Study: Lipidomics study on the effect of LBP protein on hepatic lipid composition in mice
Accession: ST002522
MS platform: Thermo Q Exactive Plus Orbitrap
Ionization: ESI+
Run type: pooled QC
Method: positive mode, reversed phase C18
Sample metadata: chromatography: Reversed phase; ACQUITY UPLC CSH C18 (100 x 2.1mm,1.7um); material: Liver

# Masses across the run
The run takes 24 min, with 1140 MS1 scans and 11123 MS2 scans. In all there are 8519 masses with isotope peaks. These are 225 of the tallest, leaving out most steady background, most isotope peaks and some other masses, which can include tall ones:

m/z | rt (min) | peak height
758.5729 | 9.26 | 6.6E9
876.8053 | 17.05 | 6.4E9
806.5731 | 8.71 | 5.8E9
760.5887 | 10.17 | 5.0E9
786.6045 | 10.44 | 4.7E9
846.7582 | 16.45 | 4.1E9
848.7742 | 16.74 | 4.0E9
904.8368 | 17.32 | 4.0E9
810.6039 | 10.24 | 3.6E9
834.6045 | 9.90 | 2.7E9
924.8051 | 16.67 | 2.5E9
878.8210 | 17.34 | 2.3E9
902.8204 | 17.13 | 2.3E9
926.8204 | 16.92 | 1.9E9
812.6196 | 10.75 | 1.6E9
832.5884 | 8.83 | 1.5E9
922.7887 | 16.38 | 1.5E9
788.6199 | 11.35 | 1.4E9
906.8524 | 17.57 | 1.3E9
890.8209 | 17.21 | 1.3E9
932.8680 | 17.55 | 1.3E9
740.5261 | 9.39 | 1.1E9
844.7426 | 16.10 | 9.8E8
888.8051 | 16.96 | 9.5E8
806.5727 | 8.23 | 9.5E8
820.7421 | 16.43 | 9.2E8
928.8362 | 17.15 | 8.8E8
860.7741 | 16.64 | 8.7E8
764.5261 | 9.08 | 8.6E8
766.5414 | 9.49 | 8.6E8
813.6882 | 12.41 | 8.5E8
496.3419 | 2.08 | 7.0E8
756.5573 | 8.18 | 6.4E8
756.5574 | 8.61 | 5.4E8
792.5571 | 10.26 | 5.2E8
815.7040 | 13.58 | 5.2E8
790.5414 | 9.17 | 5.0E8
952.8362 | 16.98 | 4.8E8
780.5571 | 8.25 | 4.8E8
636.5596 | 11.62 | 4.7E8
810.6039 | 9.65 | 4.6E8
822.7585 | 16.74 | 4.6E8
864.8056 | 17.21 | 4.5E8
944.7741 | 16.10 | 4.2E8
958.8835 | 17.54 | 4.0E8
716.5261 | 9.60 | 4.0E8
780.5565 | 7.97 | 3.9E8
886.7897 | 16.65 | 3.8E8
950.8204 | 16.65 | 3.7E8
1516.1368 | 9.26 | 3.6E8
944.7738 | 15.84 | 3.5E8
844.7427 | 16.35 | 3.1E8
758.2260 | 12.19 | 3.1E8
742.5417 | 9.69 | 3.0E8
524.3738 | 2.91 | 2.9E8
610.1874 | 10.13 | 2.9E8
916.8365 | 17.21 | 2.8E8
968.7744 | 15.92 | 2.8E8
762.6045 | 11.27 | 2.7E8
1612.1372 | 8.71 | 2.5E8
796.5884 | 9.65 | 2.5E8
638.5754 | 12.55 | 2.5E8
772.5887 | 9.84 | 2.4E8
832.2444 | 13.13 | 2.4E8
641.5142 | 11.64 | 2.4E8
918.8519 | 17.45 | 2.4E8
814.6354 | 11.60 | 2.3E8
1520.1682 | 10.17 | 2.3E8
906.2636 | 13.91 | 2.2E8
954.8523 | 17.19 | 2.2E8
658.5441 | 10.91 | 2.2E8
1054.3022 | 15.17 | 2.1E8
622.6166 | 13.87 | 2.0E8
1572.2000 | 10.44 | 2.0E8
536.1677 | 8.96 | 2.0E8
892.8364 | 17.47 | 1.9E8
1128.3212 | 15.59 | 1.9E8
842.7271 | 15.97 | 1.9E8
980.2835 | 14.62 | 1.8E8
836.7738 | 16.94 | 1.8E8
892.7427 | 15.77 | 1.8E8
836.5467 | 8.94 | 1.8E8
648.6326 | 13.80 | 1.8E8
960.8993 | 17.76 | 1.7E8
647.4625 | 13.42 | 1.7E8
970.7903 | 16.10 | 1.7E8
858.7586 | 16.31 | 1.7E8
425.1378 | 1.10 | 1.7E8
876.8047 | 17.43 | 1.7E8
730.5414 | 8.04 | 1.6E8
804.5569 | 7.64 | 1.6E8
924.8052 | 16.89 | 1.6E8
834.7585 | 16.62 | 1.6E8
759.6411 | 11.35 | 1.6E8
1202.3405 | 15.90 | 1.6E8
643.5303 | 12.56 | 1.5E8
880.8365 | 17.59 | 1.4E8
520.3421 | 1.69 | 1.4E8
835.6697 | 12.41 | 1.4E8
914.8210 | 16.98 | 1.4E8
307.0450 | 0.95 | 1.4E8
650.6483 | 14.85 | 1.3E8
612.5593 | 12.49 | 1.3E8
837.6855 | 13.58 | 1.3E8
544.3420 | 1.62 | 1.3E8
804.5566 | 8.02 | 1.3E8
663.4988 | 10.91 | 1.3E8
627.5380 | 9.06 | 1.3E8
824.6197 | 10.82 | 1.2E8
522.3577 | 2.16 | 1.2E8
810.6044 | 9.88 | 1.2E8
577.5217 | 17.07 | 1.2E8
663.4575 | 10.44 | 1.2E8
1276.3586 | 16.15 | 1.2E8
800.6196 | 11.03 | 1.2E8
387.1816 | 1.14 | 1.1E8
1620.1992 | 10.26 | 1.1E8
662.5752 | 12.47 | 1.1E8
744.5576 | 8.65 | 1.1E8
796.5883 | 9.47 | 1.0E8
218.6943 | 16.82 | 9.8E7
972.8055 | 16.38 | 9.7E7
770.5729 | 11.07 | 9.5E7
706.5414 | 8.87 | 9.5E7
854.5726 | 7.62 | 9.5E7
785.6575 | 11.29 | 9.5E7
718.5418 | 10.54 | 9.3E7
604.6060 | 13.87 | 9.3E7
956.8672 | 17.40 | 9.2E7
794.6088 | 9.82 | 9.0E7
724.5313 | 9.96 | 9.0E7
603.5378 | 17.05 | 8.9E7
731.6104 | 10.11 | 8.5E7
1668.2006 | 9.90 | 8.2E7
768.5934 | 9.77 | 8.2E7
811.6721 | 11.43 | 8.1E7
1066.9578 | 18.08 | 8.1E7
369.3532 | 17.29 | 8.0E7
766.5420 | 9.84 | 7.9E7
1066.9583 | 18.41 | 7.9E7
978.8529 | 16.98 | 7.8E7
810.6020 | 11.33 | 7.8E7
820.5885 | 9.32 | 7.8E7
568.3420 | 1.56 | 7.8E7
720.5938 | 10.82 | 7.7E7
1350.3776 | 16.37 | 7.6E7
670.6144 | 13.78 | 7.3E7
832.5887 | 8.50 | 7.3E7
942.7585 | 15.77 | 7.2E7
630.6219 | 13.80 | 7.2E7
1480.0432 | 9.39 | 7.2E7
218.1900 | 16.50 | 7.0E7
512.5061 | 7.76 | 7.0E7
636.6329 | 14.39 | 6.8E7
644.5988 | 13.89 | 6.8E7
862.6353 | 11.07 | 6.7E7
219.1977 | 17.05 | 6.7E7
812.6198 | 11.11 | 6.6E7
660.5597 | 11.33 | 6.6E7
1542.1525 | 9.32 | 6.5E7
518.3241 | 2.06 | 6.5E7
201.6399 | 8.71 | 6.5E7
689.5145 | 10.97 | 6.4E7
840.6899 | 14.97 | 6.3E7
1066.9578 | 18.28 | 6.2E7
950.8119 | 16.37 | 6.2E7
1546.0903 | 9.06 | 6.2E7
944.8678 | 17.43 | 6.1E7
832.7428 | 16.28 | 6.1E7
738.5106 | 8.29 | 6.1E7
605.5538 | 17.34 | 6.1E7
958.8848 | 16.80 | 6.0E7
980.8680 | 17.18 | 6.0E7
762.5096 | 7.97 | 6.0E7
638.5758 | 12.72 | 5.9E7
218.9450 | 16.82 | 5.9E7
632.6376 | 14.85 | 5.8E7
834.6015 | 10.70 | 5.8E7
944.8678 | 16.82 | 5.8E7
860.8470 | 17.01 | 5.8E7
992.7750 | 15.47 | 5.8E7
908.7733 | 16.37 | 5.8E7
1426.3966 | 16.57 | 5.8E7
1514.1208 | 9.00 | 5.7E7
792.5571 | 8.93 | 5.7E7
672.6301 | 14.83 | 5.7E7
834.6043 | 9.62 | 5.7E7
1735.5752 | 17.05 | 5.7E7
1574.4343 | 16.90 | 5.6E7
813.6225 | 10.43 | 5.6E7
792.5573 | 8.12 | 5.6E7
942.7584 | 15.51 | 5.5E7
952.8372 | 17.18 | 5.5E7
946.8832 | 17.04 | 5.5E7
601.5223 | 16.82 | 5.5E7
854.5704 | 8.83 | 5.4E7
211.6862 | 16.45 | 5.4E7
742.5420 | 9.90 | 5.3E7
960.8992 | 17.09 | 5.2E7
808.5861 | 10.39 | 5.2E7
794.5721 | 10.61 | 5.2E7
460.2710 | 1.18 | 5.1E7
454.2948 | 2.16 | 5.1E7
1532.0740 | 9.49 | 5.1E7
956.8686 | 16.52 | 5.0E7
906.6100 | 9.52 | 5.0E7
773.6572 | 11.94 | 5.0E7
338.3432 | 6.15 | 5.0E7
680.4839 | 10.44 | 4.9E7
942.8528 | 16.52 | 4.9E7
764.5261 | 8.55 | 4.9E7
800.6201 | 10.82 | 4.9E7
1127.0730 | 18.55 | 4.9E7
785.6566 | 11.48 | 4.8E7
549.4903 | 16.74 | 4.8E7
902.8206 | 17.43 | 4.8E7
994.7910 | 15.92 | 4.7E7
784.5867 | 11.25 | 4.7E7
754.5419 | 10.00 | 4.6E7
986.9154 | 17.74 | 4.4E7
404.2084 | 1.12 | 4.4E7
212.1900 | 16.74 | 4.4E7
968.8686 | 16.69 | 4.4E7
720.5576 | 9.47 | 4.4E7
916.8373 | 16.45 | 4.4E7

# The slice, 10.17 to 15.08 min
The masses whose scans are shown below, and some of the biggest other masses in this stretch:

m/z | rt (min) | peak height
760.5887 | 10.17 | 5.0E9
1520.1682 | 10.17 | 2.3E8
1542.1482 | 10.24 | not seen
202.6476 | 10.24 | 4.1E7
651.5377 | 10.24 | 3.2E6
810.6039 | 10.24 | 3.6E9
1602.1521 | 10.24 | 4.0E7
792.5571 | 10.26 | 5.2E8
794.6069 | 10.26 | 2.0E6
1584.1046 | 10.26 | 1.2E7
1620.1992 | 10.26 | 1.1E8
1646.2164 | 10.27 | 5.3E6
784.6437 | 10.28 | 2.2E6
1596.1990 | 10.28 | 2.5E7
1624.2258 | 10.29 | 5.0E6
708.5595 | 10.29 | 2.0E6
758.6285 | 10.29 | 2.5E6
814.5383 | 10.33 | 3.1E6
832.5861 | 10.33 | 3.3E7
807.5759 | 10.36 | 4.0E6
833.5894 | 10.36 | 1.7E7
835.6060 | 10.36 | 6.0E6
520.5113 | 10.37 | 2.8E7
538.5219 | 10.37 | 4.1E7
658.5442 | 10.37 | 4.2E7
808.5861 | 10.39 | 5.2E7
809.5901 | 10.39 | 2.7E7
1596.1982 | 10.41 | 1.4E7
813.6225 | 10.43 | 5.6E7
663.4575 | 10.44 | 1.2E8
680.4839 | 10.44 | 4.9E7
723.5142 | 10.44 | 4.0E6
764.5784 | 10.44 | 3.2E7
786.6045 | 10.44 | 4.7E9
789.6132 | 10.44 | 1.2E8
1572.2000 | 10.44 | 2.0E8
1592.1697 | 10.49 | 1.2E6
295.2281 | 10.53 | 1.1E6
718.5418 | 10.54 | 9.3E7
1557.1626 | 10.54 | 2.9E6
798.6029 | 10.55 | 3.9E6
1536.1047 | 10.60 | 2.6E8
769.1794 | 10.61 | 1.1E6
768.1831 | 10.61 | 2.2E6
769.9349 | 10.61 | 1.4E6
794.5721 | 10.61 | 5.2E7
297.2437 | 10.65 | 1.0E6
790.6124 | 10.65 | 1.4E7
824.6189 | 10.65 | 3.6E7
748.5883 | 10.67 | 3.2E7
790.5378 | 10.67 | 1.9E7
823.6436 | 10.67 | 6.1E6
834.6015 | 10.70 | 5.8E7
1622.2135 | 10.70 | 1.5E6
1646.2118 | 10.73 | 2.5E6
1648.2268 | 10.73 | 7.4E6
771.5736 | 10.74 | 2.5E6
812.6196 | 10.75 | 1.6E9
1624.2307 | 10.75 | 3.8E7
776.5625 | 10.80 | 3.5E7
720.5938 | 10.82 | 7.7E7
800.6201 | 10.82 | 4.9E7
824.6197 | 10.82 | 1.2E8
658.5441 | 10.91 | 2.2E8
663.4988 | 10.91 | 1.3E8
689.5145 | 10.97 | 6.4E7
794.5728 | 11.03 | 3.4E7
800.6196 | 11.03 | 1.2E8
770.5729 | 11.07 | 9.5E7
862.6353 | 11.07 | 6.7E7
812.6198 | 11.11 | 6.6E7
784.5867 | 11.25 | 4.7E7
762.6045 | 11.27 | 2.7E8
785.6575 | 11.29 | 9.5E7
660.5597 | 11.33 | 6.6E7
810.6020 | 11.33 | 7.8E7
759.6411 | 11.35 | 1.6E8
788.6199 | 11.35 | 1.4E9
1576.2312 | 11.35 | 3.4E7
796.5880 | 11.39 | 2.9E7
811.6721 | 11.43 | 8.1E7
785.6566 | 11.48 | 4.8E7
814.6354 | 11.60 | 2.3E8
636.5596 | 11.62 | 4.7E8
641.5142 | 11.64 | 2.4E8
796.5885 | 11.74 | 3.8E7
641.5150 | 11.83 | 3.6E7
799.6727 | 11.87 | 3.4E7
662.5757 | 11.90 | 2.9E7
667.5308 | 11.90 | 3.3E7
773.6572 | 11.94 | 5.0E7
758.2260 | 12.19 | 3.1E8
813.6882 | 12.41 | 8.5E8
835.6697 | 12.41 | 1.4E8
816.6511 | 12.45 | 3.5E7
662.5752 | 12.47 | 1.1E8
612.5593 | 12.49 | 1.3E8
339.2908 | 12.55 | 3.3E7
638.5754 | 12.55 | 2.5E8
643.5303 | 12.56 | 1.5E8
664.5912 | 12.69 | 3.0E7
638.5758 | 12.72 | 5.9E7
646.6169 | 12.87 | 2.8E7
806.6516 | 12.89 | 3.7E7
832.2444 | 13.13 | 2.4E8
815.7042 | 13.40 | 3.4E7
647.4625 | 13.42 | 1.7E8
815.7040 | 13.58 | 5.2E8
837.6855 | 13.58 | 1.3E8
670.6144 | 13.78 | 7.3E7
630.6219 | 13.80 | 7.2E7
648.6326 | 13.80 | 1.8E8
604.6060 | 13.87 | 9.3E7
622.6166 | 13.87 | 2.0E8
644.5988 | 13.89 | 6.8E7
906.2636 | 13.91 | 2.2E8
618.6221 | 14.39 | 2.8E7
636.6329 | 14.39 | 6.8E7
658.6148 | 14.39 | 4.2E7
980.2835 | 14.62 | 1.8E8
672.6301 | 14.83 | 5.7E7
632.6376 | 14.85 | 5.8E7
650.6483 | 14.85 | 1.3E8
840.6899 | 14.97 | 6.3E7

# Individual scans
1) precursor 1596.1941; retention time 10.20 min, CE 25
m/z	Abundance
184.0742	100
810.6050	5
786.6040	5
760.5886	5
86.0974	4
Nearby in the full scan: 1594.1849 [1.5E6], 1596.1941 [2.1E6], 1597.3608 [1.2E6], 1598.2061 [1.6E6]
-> Tentative composition C90H169N2O16P2+.

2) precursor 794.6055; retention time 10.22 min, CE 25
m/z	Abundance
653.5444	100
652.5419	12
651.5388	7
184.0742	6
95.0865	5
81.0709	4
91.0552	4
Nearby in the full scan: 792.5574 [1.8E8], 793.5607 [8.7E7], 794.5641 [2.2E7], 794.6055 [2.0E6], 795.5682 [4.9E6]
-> Likely formula C46H84NO7P ([M+H]+, ion C46H85NO7P+). A better scan would help confirm this. Estimated probability 0.74. The spectrum may be mixed.

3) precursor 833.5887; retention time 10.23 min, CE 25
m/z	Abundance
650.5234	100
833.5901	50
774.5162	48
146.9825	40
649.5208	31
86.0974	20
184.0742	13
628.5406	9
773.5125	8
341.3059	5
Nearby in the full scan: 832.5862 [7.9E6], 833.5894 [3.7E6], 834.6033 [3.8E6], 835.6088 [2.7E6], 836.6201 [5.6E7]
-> Mass differences fit C3H9N to 774.5162. A weak lead: PC 40:7, C48H82NO8P, [M+H]+. The selected precursor is its M+1 isotope peak. Estimated probability 0.64.

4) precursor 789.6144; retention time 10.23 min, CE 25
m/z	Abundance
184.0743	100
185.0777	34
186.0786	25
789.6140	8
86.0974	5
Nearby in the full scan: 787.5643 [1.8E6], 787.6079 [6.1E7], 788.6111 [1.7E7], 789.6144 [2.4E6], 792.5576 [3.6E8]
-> Tentative composition C43H86N2O8P+. Another ion of the same compound would help confirm this. Estimated probability 0.78.

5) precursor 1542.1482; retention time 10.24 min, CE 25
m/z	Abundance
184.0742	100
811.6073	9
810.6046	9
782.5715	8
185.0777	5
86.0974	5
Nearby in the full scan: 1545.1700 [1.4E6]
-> Likely the lipid PC 34:1 (C42H82NO8P, [2M+Na]+). Another ion of the same compound would help confirm this. Estimated probability 0.87.

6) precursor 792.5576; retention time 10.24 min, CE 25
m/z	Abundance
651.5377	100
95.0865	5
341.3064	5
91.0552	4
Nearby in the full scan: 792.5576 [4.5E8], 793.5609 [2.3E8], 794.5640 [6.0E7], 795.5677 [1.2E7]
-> Fragments: 95.0865 C7H11+, 91.0552 C7H7+. Level 3: PE 40:6 | C45H78NO8P | [M+H]+. Sum composition; the individual chains are not resolved.

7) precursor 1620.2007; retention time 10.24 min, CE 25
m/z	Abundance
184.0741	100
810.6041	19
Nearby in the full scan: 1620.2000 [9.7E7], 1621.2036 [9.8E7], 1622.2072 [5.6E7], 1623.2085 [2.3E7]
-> Lipid PC 38:4 (C46H84NO8P, [2M+H]+); chains and positions are not fixed. Another ion of the same compound would help confirm this. Estimated probability 0.93.

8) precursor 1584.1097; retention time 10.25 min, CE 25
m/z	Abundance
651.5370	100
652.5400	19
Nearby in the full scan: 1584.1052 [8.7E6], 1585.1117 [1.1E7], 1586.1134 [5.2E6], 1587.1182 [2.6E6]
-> Comes out with scan 6, and together they fit one molecule, C45H78NO8P, as [M+H]+ there and [2M+H]+ here. That would make the ion C90H157N2O16P2+.

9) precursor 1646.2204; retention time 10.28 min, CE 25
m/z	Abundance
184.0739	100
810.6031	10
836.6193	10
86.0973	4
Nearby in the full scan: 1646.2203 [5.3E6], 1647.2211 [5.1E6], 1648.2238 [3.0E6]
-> A weak lead: PC 38:3, C46H86NO8P, [2M+Na]+. Another ion of the same compound would help confirm this. Estimated probability 0.63.

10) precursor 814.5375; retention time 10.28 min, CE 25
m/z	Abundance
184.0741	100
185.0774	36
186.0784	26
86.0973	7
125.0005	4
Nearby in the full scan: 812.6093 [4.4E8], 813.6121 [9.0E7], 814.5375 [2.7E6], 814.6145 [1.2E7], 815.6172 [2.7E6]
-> Tentative composition C45H78NNaO8P+. Another ion of the same compound would help confirm this. Estimated probability 0.79. The spectrum may be mixed.

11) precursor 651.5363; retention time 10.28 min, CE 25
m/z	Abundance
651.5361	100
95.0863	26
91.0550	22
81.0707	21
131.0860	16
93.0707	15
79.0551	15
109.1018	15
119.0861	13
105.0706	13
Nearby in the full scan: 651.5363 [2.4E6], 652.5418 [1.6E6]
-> Low-mass fragments fit 131.0860 C10H11+, 95.0863 C7H11+, 93.0707 C7H9+, 91.0550 C7H7+, 81.0707 C6H9+. Formula candidates: C43H71O4+ 0.41; C35H75N2O6S+ 0.08.

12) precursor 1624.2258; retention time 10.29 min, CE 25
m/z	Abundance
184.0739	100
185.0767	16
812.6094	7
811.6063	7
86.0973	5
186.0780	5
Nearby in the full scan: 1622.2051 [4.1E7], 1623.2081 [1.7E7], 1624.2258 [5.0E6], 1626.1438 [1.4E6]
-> Likely the lipid PC 38:3 (C46H86NO8P, [2M+H]+). Another ion of the same compound would help confirm this. Estimated probability 0.74.

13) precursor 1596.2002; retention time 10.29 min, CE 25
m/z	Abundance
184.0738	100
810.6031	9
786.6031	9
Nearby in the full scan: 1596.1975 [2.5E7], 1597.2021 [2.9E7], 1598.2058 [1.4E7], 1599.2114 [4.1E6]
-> Tentative composition C90H169N2O16P2+.

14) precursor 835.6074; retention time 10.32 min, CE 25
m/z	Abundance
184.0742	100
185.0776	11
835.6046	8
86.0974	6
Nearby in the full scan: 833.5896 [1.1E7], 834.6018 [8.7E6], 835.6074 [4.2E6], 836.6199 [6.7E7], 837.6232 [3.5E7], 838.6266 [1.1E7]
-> Tentative composition C46H86NNaO8P+. The selected precursor is its M+1 isotope peak. Estimated probability 0.89.

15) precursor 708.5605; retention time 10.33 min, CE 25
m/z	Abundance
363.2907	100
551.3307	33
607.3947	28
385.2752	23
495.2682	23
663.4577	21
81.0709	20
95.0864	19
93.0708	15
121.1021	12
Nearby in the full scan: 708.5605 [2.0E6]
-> Fragment formulas: 121.1021 C9H13+, 95.0864 C7H11+, 93.0708 C7H9+, 81.0709 C6H9+. Lipid: DG 20:3_22:6 (C45H70O5, [M+NH4]+). Double-bond positions are not determined.

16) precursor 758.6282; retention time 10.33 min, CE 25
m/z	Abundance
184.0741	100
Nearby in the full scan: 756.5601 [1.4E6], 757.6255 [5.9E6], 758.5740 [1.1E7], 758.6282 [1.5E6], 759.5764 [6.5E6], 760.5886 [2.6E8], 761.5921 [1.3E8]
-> Likely the lipid SM 38:2;O2 (C43H85N2O6P, [M+H]+). The selected precursor is its M+1 isotope peak. Estimated probability 0.88. The spectrum may be mixed.

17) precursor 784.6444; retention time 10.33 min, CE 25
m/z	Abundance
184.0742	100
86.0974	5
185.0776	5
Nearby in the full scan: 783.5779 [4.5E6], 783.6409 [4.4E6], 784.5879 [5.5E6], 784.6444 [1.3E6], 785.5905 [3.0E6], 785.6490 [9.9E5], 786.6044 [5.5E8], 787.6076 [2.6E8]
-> Likely the lipid SM 40:3;O2 (C45H87N2O6P, [M+H]+). The selected precursor is its M+1 isotope peak. Estimated probability 0.90. The spectrum may be mixed.

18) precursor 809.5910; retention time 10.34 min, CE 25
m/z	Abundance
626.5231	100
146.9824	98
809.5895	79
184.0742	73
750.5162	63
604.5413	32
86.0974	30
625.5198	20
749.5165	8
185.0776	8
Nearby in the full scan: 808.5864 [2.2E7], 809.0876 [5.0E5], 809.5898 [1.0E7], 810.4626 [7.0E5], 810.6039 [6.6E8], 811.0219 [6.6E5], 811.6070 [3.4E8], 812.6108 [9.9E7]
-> A weak lead: PC 36:2, C44H84NO8P, [M+Na]+. The selected precursor is its M+1 isotope peak. Estimated probability 0.67.

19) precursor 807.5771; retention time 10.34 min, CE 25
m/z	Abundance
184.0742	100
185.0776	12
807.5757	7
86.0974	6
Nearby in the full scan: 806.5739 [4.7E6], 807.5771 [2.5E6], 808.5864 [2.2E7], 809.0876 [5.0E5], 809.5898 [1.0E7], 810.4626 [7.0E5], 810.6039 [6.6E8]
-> Likely the lipid PC 38:6 (C46H80NO8P, [M+H]+). The selected precursor is its M+1 isotope peak. Estimated probability 0.86.

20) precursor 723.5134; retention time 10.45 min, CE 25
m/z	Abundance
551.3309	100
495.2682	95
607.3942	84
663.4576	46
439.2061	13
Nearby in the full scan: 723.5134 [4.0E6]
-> Formula candidates: C47H67N2O4+ 0.25.

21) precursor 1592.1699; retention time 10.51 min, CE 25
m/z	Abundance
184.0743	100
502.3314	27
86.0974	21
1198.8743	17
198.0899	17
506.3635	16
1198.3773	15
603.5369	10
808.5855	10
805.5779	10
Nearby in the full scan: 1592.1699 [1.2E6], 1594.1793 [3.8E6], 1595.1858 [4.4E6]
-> Likely the lipid PE 40:4 (C45H82NO8P, [2M+H]+). Another ion of the same compound would help confirm this. Estimated probability 0.89.

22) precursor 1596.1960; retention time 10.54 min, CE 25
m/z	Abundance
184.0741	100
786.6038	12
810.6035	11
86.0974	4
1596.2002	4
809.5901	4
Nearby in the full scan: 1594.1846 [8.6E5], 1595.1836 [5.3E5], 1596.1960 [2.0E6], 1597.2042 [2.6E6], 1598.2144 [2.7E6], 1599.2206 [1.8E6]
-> Tentative composition C90H169N2O16P2+.

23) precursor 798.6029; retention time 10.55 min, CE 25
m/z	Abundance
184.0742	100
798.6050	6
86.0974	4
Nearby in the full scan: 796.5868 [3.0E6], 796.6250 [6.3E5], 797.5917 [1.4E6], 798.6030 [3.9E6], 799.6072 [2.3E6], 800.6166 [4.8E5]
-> Fragments: 184.0742 C5H15NO4P+, 86.0974 C5H12N+. Tentative composition C45H85NO8P+. Estimated probability 0.89.

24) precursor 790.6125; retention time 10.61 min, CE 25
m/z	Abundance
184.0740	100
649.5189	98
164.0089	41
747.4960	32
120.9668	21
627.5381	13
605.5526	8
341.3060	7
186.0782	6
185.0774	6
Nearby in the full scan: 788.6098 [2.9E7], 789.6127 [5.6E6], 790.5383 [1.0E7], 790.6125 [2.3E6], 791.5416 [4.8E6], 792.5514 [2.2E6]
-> Tentative composition C45H86NNaO6P+. Another ion of the same compound would help confirm this. Estimated probability 0.81. The spectrum may be mixed.

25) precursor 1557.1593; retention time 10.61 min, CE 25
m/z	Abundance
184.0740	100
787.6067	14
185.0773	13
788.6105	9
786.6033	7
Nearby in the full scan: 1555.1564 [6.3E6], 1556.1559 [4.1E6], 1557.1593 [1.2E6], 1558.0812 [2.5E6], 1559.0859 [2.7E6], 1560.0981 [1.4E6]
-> Lipid PE 38:3 (C43H80NO8P, [2M+NH4]+); chains and positions are not fixed. Another ion of the same compound would help confirm this. Estimated probability 0.92.

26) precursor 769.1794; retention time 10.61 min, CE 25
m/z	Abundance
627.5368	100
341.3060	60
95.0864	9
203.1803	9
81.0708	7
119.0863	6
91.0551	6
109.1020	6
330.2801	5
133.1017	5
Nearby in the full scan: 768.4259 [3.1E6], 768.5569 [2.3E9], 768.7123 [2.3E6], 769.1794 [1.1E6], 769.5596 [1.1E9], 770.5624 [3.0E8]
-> Low-mass fragments fit 119.0863 C9H11+, 109.1020 C8H13+, 95.0864 C7H11+, 91.0551 C7H7+, 81.0708 C6H9+. The spectrum may be mixed.

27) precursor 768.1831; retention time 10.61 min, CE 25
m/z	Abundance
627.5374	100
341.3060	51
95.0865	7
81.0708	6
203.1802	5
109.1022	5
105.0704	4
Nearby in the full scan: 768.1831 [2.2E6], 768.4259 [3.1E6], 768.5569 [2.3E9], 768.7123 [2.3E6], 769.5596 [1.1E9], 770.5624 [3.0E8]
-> Low-mass fragments fit 109.1022 C8H13+, 95.0865 C7H11+, 81.0708 C6H9+. The spectrum may be mixed.

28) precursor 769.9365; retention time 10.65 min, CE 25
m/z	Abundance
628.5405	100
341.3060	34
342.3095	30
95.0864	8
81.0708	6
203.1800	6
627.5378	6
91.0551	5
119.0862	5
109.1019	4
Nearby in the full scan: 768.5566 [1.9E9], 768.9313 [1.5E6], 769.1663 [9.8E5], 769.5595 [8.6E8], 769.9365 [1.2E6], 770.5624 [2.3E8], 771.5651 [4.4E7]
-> Low-mass fragments fit 95.0864 C7H11+, 81.0708 C6H9+. The spectrum may be mixed.

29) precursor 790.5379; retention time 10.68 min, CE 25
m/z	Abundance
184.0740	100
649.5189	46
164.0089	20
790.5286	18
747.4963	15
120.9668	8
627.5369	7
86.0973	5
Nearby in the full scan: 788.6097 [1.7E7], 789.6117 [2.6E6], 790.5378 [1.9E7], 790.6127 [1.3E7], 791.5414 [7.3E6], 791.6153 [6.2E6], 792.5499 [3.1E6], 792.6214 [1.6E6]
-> Mass differences fit C2H8NO4P to 649.5189. Tentative composition C43H78NNaO8P+. A better scan would help confirm this. Estimated probability 0.78.

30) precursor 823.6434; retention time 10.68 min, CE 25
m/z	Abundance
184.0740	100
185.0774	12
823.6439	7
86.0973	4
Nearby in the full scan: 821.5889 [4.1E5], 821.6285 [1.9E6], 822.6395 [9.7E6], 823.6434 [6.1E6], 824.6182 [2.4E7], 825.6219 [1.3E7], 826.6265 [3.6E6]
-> Lipid PC O-40:5 (C48H88NO7P, [M+H]+); chains and positions are not fixed. The selected precursor is its M+1 isotope peak. Estimated probability 0.92.

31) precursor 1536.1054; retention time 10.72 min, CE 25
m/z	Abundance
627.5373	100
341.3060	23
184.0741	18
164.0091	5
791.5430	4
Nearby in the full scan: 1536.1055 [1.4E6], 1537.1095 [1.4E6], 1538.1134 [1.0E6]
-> Tentative composition C86H157N2O16P2+. Another ion of the same compound would help confirm this. Much of the strong signal is not assigned to this ion.

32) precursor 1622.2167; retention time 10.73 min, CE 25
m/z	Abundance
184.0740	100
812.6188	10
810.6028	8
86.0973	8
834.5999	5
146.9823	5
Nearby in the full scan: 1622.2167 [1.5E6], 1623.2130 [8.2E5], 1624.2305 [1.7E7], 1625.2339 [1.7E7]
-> Tentative composition C90H172N2NaO16P2+.

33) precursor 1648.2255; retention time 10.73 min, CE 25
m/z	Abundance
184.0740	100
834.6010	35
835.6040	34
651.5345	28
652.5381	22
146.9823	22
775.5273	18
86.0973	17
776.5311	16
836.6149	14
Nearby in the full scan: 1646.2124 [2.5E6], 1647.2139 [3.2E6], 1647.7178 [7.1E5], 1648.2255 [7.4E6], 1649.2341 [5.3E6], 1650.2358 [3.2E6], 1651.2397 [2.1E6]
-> Tentative composition C94H173N2O16P2+. Another ion of the same compound would help confirm this. Much of the strong signal is not assigned to this ion.

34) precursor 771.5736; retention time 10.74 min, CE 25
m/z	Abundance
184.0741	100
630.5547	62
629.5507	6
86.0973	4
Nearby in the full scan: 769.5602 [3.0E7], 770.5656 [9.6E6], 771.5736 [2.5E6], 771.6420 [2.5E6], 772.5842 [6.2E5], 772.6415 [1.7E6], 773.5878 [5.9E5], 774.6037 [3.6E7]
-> Mass differences fit C2H8NO4P to 630.5547. Tentative composition C43H81NO8P+. Estimated probability 0.87. Class: Glycerophospholipids. The selected precursor is its M+1 isotope peak. The spectrum may be mixed.

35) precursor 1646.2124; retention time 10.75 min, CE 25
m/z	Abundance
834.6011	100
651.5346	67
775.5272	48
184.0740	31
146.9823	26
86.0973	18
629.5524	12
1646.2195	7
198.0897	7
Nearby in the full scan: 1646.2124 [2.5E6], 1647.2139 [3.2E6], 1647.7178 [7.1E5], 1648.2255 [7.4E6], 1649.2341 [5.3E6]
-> Tentative composition C92H172N2NaO16P2+. Another ion of the same compound would help confirm this. Much of the strong signal is not assigned to this ion.

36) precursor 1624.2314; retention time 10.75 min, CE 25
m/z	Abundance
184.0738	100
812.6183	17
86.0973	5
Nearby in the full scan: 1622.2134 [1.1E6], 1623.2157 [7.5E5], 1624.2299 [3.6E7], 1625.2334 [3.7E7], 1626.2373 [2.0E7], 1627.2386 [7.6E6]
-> Likely the lipid PC 38:3 (C46H86NO8P, [2M+H]+). Another ion of the same compound would help confirm this. Estimated probability 0.88.

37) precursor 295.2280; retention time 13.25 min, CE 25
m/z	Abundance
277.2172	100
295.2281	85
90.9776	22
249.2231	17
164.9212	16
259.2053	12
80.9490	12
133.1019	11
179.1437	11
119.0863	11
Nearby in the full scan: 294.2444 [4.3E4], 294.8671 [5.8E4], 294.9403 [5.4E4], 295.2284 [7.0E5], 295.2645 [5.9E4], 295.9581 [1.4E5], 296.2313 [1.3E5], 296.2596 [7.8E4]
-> Mass differences fit CH2O2 to 249.2231. Fragments: 249.2231 C17H29O+, 133.1019 C10H13+. The ion is C18H31O3+.

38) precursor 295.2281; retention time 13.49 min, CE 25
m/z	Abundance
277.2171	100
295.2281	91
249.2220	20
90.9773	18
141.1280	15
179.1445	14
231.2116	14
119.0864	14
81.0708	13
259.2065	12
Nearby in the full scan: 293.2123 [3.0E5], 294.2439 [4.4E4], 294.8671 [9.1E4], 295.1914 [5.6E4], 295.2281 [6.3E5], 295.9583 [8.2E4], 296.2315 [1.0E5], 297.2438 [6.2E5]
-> Mass differences fit CH2O2 + H2O to 231.2116. Assigned ions: 179.1445 C12H19O+, 141.1280 C9H17O+, 119.0864 C9H11+. The ion is C18H31O3+.

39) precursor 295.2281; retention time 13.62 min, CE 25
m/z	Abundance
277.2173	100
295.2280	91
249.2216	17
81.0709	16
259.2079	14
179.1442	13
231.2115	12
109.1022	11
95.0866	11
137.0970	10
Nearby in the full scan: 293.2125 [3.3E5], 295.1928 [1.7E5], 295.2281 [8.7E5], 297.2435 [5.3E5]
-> Mass differences fit 2 H2O to 259.2079, CH2O2 + H2O to 231.2115. Likely formula C18H30O3 ([M+H]+, ion C18H31O3+).

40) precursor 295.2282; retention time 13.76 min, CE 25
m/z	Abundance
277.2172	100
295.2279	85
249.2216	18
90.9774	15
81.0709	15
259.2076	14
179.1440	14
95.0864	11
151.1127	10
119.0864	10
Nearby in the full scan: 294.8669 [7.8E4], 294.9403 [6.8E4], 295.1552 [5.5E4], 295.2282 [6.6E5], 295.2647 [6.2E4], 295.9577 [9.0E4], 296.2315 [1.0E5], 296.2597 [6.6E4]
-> Mass differences fit 2 H2O to 259.2076. Fragments: 259.2076 C18H27O+, 179.1440 C12H19O+, 151.1127 C10H15O+, 119.0864 C9H11+, 95.0864 C7H11+, 81.0709 C6H9+. Likely formula C18H30O3 ([M+H]+, ion C18H31O3+).

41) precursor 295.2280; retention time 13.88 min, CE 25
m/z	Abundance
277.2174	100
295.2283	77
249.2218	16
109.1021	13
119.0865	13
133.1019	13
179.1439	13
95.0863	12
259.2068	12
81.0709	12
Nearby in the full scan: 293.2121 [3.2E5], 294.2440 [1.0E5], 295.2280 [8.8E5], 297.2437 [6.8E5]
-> Assigned product ions: 277.2174 C18H29O2+, 133.1019 C10H13+, 119.0865 C9H11+, 109.1021 C8H13+. The ion is C18H31O3+. Estimated probability 0.99.

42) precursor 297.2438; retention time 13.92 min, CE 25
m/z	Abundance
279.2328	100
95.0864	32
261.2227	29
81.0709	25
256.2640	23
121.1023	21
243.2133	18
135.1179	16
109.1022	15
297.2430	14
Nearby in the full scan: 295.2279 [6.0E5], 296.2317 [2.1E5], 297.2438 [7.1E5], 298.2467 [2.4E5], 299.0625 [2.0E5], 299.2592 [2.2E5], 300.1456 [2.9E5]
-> Mass differences fit 2 H2O to 261.2227, 3 H2O to 243.2133. The ion is C18H33O3+. Estimated probability 1.00.

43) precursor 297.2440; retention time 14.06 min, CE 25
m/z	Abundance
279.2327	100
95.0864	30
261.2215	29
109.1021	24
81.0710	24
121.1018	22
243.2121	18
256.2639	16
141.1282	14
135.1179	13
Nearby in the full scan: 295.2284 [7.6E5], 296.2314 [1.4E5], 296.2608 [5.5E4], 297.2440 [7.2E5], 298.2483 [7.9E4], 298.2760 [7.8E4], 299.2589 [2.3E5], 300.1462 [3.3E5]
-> Mass differences fit 3 H2O to 243.2121. Peaks explained: 109.1021 C8H13+, 95.0864 C7H11+. The ion is C18H33O3+. Estimated probability 1.00.

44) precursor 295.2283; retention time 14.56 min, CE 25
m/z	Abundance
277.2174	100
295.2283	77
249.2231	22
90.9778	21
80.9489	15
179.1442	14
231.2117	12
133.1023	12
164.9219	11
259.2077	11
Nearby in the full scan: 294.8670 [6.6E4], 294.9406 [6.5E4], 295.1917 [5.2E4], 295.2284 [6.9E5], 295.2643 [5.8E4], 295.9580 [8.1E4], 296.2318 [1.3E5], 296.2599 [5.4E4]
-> Mass differences fit 2 H2O to 259.2077, CH2O2 to 249.2231, CH2O2 + H2O to 231.2117. Assigned product ions: 259.2077 C18H27O+, 249.2231 C17H29O+, 231.2117 C17H27+, 179.1442 C12H19O+, 133.1023 C10H13+. The ion is C18H31O3+.

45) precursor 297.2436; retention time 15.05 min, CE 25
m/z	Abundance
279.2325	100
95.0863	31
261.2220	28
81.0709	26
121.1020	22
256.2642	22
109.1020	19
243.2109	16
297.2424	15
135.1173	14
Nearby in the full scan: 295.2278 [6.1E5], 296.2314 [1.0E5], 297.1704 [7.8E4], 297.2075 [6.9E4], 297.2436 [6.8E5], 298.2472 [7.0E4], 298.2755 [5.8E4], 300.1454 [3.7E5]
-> Peaks explained: 95.0863 C7H11+, 81.0709 C6H9+. The ion is C18H33O3+.

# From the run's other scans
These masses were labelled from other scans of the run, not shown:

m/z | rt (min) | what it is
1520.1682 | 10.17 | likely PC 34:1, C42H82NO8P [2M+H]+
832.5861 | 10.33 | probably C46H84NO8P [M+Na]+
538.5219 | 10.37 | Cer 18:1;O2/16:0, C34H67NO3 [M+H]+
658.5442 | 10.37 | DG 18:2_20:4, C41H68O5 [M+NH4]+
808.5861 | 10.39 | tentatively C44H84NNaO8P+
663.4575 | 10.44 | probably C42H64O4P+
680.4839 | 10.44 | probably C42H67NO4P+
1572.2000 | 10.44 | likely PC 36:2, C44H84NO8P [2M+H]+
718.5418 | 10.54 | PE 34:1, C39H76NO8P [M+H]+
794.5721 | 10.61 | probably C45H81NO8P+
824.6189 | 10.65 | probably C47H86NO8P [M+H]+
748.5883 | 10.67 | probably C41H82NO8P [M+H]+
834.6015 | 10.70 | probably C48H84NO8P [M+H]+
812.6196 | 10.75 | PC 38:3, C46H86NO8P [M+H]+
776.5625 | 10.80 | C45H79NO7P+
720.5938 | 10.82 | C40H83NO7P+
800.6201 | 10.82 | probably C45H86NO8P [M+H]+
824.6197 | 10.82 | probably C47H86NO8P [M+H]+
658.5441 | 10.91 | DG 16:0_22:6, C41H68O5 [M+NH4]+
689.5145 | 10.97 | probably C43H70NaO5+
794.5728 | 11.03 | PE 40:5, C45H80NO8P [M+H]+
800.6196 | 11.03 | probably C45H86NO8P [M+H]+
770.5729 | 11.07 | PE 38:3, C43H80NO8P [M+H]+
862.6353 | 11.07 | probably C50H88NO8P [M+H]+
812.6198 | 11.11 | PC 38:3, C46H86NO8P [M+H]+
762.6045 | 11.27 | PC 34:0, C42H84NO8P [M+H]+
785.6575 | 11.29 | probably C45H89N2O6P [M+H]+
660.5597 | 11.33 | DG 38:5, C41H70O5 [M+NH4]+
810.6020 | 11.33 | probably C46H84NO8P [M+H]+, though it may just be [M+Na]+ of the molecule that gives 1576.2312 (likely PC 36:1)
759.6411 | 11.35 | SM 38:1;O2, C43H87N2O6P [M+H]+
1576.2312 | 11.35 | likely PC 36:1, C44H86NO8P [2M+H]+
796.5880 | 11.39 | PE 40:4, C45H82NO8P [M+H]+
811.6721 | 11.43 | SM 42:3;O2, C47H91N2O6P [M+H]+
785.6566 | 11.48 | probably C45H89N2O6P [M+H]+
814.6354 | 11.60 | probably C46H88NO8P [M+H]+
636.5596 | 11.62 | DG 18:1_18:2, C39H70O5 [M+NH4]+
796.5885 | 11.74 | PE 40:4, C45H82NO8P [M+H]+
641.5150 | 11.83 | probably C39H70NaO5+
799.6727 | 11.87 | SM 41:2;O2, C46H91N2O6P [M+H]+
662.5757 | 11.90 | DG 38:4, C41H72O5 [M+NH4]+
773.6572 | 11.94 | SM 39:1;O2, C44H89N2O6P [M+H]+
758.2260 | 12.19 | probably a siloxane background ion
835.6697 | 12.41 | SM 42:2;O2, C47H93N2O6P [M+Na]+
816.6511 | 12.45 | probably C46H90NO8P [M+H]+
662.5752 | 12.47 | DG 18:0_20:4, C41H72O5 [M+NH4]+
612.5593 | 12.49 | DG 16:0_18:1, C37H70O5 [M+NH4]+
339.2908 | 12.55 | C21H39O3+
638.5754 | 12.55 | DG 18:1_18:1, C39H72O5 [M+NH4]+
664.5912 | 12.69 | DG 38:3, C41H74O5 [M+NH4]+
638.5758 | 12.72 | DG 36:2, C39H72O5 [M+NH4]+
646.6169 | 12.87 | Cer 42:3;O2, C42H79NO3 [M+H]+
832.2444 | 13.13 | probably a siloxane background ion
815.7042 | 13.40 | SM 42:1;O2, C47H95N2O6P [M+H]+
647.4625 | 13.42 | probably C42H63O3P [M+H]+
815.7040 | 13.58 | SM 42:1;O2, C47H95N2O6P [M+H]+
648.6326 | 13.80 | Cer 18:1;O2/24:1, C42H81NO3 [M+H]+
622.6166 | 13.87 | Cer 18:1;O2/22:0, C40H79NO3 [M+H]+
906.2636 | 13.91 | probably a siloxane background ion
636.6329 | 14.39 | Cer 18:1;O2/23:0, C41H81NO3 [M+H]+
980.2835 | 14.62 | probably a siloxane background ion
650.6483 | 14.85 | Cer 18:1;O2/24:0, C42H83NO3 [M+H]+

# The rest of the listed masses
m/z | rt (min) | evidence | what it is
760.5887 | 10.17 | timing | probably [M+H]+ of the molecule that gives 1520.1682 (likely PC 34:1)
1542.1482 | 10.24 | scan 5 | likely PC 34:1, C42H82NO8P [2M+Na]+ (not in the survey scan, so doubtful)
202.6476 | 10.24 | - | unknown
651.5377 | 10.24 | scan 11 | unknown
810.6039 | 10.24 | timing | probably [M+H]+ of the molecule that gives 1620.1992 (likely PC 38:4)
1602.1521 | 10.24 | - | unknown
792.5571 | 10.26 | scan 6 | PE 40:6, C45H78NO8P [M+H]+
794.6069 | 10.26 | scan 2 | probably C46H84NO7P [M+H]+ (the spectrum may be mixed)
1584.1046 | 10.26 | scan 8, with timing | probably [2M+H]+ of the molecule that gives 792.5571 (PE 40:6)
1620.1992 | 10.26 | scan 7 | likely PC 38:4, C46H84NO8P [2M+H]+
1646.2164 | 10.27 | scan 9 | tentatively PC 38:3, C46H86NO8P [2M+Na]+
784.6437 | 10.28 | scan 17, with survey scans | probably an isotope peak of 783.6412
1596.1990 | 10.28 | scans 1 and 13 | tentatively C90H169N2O16P2+
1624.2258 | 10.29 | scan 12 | likely PC 38:3, C46H86NO8P [2M+H]+
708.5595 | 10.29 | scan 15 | DG 20:3_22:6, C45H70O5 [M+NH4]+
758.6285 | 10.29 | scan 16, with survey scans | probably an isotope peak of 757.6260
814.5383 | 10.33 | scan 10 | tentatively C45H78NNaO8P+ (the spectrum may be mixed)
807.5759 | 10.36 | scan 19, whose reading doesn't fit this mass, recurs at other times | unknown (perhaps background, or a peak's tail)
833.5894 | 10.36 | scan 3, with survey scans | probably an isotope peak of 832.5861
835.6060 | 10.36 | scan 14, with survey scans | probably an isotope peak of 834.6025
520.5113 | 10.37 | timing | probably [M+H-H2O]+ of the molecule that gives 538.5219 (Cer 18:1;O2/16:0)
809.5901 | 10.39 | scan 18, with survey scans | probably an isotope peak of 808.5861
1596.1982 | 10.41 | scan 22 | tentatively C90H169N2O16P2+
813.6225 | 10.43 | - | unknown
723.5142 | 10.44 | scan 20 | unknown
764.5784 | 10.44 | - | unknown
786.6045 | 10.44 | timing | probably [M+H]+ of the molecule that gives 1572.2000 (likely PC 36:2)
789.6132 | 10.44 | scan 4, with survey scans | probably an isotope peak of 786.6045, and not the ion that its scan alone suggests
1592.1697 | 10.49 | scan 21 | likely PE 40:4, C45H82NO8P [2M+H]+
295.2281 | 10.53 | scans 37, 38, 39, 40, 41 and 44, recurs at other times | probably C18H30O3 [M+H]+ (perhaps background, or a peak's tail)
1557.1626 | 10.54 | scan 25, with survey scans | probably an isotope peak of 1554.1531, and not the ion that its scan alone suggests
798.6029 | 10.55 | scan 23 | tentatively C45H85NO8P+
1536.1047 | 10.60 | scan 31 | tentatively C86H157N2O16P2+ (the spectrum may be mixed)
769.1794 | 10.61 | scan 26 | unknown
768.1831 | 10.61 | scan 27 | unknown
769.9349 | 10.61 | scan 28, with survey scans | probably an isotope peak of 768.9293
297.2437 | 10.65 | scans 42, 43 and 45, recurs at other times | C18H33O3+ (perhaps background, or a peak's tail)
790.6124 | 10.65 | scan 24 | tentatively C45H86NNaO6P+ (the spectrum may be mixed)
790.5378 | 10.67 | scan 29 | tentatively C43H78NNaO8P+
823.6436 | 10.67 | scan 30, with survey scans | probably an isotope peak of 822.6387
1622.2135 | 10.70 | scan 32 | tentatively C90H172N2NaO16P2+
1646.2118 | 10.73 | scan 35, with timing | probably [2M+Na]+ of the molecule that gives 812.6196 (PC 38:3)
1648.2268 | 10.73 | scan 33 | tentatively C94H173N2O16P2+ (the spectrum may be mixed)
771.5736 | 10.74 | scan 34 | perhaps an isotope peak of C43H81NO8P+
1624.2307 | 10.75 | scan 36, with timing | probably [2M+H]+ of the molecule that gives 812.6196 (PC 38:3)
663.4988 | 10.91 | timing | probably [M+Na]+ of the molecule that gives 658.5441 (DG 16:0_22:6)
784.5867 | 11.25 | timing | probably [M+Na]+ of the molecule that gives 762.6045 (PC 34:0)
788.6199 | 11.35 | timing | probably [M+H]+ of the molecule that gives 1576.2312 (likely PC 36:1)
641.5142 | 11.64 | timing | probably [M+Na]+ of the molecule that gives 636.5596 (DG 18:1_18:2)
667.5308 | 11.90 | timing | probably [M+Na]+ of the molecule that gives 662.5757 (DG 38:4)
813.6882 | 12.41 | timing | probably [M+H]+ of the molecule that gives 835.6697 (SM 42:2;O2)
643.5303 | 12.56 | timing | probably [M+Na]+ of the molecule that gives 638.5754 (DG 18:1_18:1)
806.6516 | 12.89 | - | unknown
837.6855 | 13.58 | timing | probably [M+Na]+ of the molecule that gives 815.7040 (SM 42:1;O2)
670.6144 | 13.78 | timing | probably [M+Na]+ of the molecule that gives 648.6326 (Cer 18:1;O2/24:1)
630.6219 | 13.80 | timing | probably [M+H-H2O]+ of the molecule that gives 648.6326 (Cer 18:1;O2/24:1)
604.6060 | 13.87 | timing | probably [M+H-H2O]+ of the molecule that gives 622.6166 (Cer 18:1;O2/22:0)
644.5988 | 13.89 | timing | probably [M+Na]+ of the molecule that gives 622.6166 (Cer 18:1;O2/22:0)
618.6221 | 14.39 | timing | probably [M+H-H2O]+ of the molecule that gives 636.6329 (Cer 18:1;O2/23:0)
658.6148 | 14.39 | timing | probably [M+Na]+ of the molecule that gives 636.6329 (Cer 18:1;O2/23:0)
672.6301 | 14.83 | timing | probably [M+Na]+ of the molecule that gives 650.6483 (Cer 18:1;O2/24:0)
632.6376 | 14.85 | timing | probably [M+H-H2O]+ of the molecule that gives 650.6483 (Cer 18:1;O2/24:0)
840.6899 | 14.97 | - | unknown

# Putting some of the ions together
- At 10.17 min, 2 masses probably come from one molecule, likely PC 34:1 (C42H82NO8P): 1520.1682 [2M+H]+ and 760.5887 [M+H]+.
- At 10.26 min, 2 masses probably come from one molecule, PE 40:6 (C45H78NO8P): 792.5571 [M+H]+ and 1584.1046 [2M+H]+.
- At 10.26 min, 2 masses probably come from one molecule, likely PC 38:4 (C46H84NO8P): 1620.1992 [2M+H]+ and 810.6039 [M+H]+.
- At 10.37 min, 2 masses probably come from one molecule, Cer 18:1;O2/16:0 (C34H67NO3): 538.5219 [M+H]+ and 520.5113 [M+H-H2O]+.
- At 10.44 min, 2 masses probably come from one molecule, likely PC 36:2 (C44H84NO8P): 1572.2000 [2M+H]+ and 786.6045 [M+H]+.
- At 10.75 min, 3 masses probably come from one molecule, PC 38:3 (C46H86NO8P): 812.6196 [M+H]+, 1624.2307 [2M+H]+ and 1646.2118 [2M+Na]+.
- At 10.91 min, 2 masses probably come from one molecule, DG 16:0_22:6 (C41H68O5): 658.5441 [M+NH4]+ and 663.4988 [M+Na]+.
- At 11.27 min, 2 masses probably come from one molecule, PC 34:0 (C42H84NO8P): 762.6045 [M+H]+ and 784.5867 [M+Na]+.
- At 11.35 min, 2 masses probably come from one molecule, likely PC 36:1 (C44H86NO8P): 1576.2312 [2M+H]+ and 788.6199 [M+H]+.
- At 11.62 min, 2 masses probably come from one molecule, DG 18:1_18:2 (C39H70O5): 636.5596 [M+NH4]+ and 641.5142 [M+Na]+.
- At 11.90 min, 2 masses probably come from one molecule, DG 38:4 (C41H72O5): 662.5757 [M+NH4]+ and 667.5308 [M+Na]+.
- At 12.41 min, 2 masses probably come from one molecule, SM 42:2;O2 (C47H93N2O6P): 835.6697 [M+Na]+ and 813.6882 [M+H]+.
- At 12.55 min, 2 masses probably come from one molecule, DG 18:1_18:1 (C39H72O5): 638.5754 [M+NH4]+ and 643.5303 [M+Na]+.
- At 13.58 min, 2 masses probably come from one molecule, SM 42:1;O2 (C47H95N2O6P): 815.7040 [M+H]+ and 837.6855 [M+Na]+.
- At 13.80 min, 3 masses probably come from one molecule, Cer 18:1;O2/24:1 (C42H81NO3): 648.6326 [M+H]+, 670.6144 [M+Na]+ and 630.6219 [M+H-H2O]+.
- At 13.87 min, 3 masses probably come from one molecule, Cer 18:1;O2/22:0 (C40H79NO3): 622.6166 [M+H]+, 644.5988 [M+Na]+ and 604.6060 [M+H-H2O]+.
- At 14.39 min, 3 masses probably come from one molecule, Cer 18:1;O2/23:0 (C41H81NO3): 636.6329 [M+H]+, 658.6148 [M+Na]+ and 618.6221 [M+H-H2O]+.
- At 14.85 min, 3 masses probably come from one molecule, Cer 18:1;O2/24:0 (C42H83NO3): 650.6483 [M+H]+, 672.6301 [M+Na]+ and 632.6376 [M+H-H2O]+.